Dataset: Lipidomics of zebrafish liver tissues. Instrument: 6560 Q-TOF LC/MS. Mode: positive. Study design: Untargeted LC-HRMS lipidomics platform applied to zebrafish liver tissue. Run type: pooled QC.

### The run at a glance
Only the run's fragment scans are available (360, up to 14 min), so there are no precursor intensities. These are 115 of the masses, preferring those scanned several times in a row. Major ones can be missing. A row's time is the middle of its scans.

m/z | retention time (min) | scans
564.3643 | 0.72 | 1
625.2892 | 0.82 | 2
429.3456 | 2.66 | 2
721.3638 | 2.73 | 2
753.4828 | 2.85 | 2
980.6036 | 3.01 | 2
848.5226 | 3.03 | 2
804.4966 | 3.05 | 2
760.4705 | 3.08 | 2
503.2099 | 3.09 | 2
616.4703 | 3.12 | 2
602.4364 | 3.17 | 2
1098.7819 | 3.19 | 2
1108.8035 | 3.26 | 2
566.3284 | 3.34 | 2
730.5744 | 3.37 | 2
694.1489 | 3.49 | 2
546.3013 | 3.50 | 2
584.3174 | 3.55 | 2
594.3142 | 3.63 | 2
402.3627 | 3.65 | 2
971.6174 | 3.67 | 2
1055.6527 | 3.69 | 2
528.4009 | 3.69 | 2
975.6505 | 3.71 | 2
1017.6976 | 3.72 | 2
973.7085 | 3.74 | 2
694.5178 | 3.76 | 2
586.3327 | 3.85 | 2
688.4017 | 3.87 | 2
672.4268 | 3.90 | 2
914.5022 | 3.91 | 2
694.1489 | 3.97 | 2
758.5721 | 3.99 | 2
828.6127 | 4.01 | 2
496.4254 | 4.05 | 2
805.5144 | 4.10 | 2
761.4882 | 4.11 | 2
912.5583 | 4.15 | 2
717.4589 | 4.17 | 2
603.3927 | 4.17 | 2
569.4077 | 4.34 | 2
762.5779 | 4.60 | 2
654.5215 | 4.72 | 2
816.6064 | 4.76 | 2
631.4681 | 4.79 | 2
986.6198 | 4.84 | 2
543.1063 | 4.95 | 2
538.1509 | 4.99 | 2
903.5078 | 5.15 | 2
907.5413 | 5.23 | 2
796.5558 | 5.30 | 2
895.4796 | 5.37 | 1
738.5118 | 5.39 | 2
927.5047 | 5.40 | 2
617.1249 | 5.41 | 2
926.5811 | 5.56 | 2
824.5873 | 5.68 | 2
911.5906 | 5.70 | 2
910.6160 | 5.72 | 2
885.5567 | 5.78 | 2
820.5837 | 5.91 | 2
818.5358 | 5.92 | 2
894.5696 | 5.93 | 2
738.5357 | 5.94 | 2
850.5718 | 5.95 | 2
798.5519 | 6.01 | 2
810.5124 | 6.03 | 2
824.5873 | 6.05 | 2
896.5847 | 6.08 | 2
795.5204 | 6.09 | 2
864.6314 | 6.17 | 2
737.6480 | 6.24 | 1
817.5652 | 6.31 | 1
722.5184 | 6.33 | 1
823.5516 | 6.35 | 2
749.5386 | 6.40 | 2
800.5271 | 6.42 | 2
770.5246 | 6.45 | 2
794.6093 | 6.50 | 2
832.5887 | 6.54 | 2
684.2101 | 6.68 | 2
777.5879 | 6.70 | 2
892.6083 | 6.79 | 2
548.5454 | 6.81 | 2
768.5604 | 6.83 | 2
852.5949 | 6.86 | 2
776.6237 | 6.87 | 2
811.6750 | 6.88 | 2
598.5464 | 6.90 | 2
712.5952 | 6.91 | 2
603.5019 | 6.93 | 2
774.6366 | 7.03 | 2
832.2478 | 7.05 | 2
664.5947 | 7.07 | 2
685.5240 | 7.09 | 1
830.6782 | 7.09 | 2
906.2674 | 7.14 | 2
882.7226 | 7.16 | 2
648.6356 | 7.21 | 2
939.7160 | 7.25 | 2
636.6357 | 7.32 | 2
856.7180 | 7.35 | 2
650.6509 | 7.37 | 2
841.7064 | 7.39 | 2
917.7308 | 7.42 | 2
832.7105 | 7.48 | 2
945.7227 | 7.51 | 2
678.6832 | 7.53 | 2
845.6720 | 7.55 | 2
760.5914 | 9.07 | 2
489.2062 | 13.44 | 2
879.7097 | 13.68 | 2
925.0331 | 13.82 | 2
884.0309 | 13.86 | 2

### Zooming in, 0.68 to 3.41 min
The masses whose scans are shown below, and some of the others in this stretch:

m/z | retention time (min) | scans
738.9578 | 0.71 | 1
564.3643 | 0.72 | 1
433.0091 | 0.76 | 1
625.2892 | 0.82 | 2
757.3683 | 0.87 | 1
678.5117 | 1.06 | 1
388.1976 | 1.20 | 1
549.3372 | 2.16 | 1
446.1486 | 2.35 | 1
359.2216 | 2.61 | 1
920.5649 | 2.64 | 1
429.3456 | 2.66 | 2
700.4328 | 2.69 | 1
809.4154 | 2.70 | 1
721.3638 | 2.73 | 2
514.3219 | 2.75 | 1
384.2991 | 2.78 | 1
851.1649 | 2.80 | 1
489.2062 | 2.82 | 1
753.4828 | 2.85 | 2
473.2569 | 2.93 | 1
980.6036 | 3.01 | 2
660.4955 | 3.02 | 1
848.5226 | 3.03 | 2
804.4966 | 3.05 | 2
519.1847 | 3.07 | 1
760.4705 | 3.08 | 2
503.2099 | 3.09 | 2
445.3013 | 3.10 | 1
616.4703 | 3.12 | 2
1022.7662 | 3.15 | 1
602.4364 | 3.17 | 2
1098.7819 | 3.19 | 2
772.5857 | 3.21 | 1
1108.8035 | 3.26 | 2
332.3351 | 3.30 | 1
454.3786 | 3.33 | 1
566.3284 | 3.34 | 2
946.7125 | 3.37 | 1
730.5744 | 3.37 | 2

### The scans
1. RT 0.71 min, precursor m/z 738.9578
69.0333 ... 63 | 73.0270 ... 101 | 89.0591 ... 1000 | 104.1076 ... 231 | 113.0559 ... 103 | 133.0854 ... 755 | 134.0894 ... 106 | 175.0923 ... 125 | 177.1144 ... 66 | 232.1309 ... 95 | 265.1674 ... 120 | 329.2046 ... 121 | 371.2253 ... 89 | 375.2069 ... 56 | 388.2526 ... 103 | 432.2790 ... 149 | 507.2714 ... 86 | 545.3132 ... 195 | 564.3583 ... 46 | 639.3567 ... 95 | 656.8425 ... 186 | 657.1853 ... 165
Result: Small ions: 104.1076 C5H14NO+, 89.0591 C4H9O2+. Often a marker: 104.1076 (choline), 89.0591 (polyethylene glycol unit); isomers are possible.

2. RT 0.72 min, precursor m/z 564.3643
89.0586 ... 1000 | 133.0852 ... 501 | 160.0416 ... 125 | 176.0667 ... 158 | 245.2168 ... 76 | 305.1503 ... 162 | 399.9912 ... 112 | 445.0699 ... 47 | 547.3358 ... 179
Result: Tentatively dodecaethylene glycol, OCCOCCOCCOCCOCCOCCOCCOCCOCCOCCOCCOCCO (C24H50O13, [M+NH4]+). Confidence 0.58. Class: Organooxygen compounds.
Peak formulas, by exact mass: 89.0586: C4H9O2+; 133.0852: C6H13O3+
Possible structures for C24H50O13 [M+NH4]+ (probability): 0.58 dodecaethylene glycol, OCCOCCOCCOCCOCCOCCOCCOCCOCCOCCOCCOCCO; 0.42 not listed

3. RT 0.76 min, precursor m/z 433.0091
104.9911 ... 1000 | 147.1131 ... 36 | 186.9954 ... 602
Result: Reads as salt cluster ion (C10H15O10Na6+). Confidence 0.87.

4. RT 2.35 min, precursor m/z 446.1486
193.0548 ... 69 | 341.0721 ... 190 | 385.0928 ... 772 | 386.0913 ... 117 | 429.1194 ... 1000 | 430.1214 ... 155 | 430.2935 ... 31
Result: Ion C22H24NO9+, likely [M+NH4]+ of C22H20O9; structure open. Confidence 0.92.
Peak formulas, by exact mass: 341.0721: C14H15NO9+•; 385.0928: C20H17O8+ loss of C2H7NO; 429.1194: C22H21O9+ loss of NH3
Possible structures for C22H20O9 [M+NH4]+ (probability): 0.44 O=C1OCCOCCOC(=O)c2ccc(cc2)C(=O)OCCOC(=O)c2ccc1cc2; 0.25 O=C1OCCOCCOC(=O)c2cccc(c2)C(=O)OCCOC(=O)c2cccc1c2; 0.31 not listed

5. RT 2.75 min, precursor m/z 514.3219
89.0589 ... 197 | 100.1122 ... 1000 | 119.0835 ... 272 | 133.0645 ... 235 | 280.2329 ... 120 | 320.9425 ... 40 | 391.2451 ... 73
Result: Small ions: 100.1122 C6H14N+, 89.0589 C4H9O2+. Often a marker: 89.0589 (polyethylene glycol unit); isomers are possible.

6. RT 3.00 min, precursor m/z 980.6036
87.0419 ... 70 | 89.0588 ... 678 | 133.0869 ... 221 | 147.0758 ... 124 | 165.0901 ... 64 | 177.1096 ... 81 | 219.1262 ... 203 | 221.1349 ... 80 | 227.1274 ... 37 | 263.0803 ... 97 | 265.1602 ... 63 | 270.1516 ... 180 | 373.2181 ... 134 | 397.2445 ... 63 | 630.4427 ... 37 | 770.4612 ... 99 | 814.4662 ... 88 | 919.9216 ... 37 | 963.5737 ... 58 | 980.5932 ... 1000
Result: Small ions: 147.0758 C5H11N2O3+, 89.0588 C4H9O2+. Often a marker: 89.0588 (polyethylene glycol unit); isomers are possible.

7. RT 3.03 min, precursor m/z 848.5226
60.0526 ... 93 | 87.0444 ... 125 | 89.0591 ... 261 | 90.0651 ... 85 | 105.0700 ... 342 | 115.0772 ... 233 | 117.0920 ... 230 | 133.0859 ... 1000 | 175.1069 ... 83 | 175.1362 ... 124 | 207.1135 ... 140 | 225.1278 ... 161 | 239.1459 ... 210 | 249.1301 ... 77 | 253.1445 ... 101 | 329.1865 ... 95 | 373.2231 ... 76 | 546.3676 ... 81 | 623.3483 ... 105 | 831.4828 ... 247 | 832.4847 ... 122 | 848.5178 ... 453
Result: Small ions: 105.0700 C8H9+, 89.0591 C4H9O2+, 87.0444 C4H7O2+. Often a marker: 89.0591 (polyethylene glycol unit); isomers are possible.

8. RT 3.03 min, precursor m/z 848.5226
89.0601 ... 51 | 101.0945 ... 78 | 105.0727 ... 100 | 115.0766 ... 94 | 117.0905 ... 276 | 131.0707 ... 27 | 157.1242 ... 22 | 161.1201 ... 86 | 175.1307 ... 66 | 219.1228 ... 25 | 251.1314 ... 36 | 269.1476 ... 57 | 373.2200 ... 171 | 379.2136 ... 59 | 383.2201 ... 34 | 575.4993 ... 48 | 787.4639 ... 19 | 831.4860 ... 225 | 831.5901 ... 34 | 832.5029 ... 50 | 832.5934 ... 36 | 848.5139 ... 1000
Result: Precursor loses NH3 to 831.4860. Small ions: 131.0707 C6H11O3+, 89.0601 C4H9O2+. Often a marker: 89.0601 (polyethylene glycol unit); isomers are possible.

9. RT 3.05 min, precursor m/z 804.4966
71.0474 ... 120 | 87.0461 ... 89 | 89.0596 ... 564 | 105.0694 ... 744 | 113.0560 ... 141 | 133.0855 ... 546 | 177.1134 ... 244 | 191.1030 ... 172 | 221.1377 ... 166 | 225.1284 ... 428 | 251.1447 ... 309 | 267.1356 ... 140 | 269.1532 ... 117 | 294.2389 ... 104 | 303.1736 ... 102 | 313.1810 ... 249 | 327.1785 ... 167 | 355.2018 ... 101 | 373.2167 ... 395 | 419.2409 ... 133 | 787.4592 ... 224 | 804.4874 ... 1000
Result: The ion is C44H70NO12+. Confidence 0.91.
Peak formulas, by exact mass: 105.0694: C8H9+; 225.1284: C16H17O+; 269.1532: C18H21O2+; 303.1736: C22H23O+; 313.1810: C20H25O3+; 327.1785: C17H27O6+; 373.2167: C26H29O2+; 419.2409: C24H35O6+; 787.4592: C44H67O12+ loss of NH3; 804.4874: C44H70NO12+ (precursor)

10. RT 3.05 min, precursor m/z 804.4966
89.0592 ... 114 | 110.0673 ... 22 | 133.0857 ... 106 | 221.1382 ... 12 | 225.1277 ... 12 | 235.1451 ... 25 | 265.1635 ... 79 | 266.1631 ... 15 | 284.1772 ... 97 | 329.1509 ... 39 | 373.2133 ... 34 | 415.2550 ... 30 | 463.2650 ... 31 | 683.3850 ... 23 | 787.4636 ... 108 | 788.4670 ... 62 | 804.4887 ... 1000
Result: Ion formula probably C44H70NO12+. This scan alone may not settle the call. Confidence 0.89.
Peak formulas, by exact mass: 225.1277: C16H17O+; 265.1635: C12H25O6+; 284.1772: C19H24O2+•; 373.2133: C26H29O2+; 415.2550: C18H39O10+; 683.3850: C35H57NO12+•; 787.4636: C44H67O12+ loss of NH3; 788.4670: C44H68O12+•; 804.4887: C44H70NO12+ (precursor)

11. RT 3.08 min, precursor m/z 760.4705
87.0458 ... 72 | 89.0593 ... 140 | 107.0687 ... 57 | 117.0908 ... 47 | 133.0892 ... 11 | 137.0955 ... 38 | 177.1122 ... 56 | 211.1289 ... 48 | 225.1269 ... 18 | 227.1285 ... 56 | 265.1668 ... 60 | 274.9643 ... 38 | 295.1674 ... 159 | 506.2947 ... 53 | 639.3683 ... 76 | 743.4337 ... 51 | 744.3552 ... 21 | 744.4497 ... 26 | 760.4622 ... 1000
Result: Precursor loses NH3 to 743.4337. Small ions: 89.0593 C4H9O2+. Often a marker: 89.0593 (polyethylene glycol unit); isomers are possible.

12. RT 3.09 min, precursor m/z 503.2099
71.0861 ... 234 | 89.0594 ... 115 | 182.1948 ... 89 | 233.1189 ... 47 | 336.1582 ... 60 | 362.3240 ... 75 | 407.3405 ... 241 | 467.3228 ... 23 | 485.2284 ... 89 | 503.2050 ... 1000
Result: Small ions: 89.0594 C4H9O2+, 71.0861 C5H11+. Often a marker: 89.0594 (polyethylene glycol unit); isomers are possible.

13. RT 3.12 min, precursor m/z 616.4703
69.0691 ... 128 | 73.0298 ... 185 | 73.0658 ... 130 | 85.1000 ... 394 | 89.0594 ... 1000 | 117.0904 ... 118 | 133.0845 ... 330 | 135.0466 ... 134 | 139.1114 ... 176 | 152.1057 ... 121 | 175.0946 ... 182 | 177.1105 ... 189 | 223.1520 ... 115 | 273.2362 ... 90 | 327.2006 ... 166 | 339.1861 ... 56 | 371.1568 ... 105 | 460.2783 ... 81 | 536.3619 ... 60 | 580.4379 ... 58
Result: Small ions: 89.0594 C4H9O2+, 69.0691 C5H9+. Often a marker: 89.0594 (polyethylene glycol unit); isomers are possible.

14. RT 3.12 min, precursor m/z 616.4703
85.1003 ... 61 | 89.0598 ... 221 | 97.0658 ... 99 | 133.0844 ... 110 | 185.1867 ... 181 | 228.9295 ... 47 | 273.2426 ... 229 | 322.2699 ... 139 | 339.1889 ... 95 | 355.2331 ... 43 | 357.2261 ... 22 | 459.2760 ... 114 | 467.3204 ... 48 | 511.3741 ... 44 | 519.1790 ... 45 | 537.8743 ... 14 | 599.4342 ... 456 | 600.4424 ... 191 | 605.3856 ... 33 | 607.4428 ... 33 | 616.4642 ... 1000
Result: Small ions: 89.0598 C4H9O2+, 85.1003 C6H13+. Often a marker: 89.0598 (polyethylene glycol unit); isomers are possible.

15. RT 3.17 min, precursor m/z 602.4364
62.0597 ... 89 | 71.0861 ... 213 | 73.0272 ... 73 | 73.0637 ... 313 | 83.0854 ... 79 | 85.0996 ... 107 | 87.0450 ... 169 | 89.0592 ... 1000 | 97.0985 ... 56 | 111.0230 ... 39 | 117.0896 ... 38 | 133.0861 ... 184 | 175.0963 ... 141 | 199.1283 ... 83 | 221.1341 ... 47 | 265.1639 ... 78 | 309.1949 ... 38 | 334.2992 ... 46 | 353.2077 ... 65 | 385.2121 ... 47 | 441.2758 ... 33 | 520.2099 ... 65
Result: Small ions: 133.0861 C6H13O3+, 89.0592 C4H9O2+, 87.0450 C4H7O2+, 83.0854 C6H11+, 71.0861 C5H11+, 62.0597 C2H8NO+. Often a marker: 133.0861 (polyethylene glycol unit), 89.0592 (polyethylene glycol unit); isomers are possible.

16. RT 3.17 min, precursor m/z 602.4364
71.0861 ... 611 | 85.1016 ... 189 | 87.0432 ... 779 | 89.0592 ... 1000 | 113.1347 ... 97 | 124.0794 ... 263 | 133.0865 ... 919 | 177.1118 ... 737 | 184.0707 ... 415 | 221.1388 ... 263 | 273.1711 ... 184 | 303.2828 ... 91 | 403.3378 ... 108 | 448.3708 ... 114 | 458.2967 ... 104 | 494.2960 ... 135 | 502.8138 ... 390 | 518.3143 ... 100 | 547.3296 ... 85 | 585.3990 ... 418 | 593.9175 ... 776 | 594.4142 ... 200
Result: Small ions: 133.0865 C6H13O3+, 89.0592 C4H9O2+, 87.0432 C4H7O2+, 85.1016 C6H13+, 71.0861 C5H11+. Often a marker: 133.0865 (polyethylene glycol unit), 89.0592 (polyethylene glycol unit); isomers are possible.

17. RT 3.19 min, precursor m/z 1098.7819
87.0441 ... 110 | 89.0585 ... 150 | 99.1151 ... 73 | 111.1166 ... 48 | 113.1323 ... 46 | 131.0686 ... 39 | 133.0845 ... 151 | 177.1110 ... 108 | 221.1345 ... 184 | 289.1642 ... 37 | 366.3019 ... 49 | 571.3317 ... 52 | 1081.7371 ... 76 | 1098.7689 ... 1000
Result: Small ions: 113.1323 C8H17+, 111.1166 C8H15+, 87.0441 C4H7O2+.

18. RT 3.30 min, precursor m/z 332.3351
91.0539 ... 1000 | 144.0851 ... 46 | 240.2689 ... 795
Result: [M]+ of C23H42N; a weak lead is Benzyl-dimethyl-tetradecylammonium, CCCCCCCCCCCCCC[N+](C)(C)Cc1ccccc1 or something close to it. Confidence 0.60. Class: Benzene and substituted derivatives.
Peak formulas, by exact mass: 91.0539: C7H7+; 240.2689: C16H34N+ loss of C7H8

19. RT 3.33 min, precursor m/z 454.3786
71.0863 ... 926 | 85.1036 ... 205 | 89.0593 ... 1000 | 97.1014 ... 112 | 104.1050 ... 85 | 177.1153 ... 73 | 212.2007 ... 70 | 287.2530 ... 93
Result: Ion C23H52NO7+, likely [M+NH4]+ of C23H48O7; structure open. Confidence 0.94. Class: Organooxygen compounds.
Peak formulas, by exact mass: 71.0863: C5H11+; 89.0593: C4H9O2+; 97.1014: C7H13+; 212.2007: C13H26NO+
Possible structures for C23H48O7 [M+NH4]+ (probability): 0.20 CCCCCCCCCCCOCCOCCOCCOCCOCCOCCO; 0.80 not listed

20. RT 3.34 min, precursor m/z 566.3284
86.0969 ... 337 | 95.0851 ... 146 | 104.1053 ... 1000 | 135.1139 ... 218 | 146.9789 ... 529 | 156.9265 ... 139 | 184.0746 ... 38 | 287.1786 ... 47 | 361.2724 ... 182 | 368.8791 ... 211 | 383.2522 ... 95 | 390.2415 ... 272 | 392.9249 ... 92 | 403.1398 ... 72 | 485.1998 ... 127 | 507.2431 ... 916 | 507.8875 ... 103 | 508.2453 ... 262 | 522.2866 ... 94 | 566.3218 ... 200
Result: Small ions: 95.0851 C7H11+, 86.0969 C5H12N+.

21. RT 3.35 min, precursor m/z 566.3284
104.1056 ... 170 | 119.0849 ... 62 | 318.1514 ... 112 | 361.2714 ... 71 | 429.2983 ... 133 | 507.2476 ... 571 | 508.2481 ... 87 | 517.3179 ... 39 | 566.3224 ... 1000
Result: Likely the lipid LPC 20:4 (C28H50NO7P, [M+Na]+). Confidence 0.84.
Peak formulas, by exact mass: 119.0849: C9H11+; 507.2476: C25H41NaO7P+ loss of C3H9N; 566.3224: C28H50NNaO7P+ (precursor)

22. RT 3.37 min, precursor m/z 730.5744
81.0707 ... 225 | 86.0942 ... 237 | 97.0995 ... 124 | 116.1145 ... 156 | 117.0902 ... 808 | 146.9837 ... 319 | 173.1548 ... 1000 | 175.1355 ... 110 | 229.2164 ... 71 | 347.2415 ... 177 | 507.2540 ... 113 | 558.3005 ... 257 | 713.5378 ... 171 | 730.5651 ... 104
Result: Ion formula probably C37H80NO12+.

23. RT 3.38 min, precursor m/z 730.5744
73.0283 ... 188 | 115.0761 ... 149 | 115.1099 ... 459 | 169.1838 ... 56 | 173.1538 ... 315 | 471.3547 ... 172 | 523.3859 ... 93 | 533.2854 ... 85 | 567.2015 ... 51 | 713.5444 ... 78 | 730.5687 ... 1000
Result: Ion formula probably C37H80NO12+.

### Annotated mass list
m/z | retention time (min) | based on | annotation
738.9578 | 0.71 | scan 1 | unlabelled
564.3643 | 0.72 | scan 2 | tentatively dodecaethylene glycol, C24H50O13 [M+NH4]+, usually a lab contaminant
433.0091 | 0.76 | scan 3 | probably a salt cluster ion
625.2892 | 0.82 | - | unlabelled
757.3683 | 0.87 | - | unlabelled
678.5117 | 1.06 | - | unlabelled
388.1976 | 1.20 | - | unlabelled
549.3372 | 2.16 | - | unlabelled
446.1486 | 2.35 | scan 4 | probably C22H20O9 [M+NH4]+
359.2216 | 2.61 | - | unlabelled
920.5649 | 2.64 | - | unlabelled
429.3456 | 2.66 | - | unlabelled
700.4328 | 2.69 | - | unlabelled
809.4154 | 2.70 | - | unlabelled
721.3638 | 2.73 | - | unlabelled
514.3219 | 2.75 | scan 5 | unlabelled
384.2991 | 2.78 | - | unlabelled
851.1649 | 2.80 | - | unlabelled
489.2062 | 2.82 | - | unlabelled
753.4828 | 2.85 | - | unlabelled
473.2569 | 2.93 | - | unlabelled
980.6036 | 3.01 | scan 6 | unlabelled
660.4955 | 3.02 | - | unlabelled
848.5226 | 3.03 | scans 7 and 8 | unlabelled
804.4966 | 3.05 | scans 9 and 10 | C44H70NO12+
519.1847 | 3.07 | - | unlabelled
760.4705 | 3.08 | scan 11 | unlabelled
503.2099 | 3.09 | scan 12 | unlabelled
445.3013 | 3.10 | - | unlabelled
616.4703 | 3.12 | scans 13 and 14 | unlabelled
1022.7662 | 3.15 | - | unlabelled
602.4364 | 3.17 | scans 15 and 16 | unlabelled
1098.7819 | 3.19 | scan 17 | unlabelled
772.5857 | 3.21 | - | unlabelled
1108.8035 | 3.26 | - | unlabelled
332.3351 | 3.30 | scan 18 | tentatively Benzyl-dimethyl-tetradecylammonium or an isomer, C23H42N [M]+, usually a lab contaminant
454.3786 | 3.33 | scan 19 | probably C23H48O7 [M+NH4]+
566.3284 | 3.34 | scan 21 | likely LPC 20:4, C28H50NO7P [M+Na]+
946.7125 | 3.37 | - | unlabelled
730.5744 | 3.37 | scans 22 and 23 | tentatively C37H80NO12+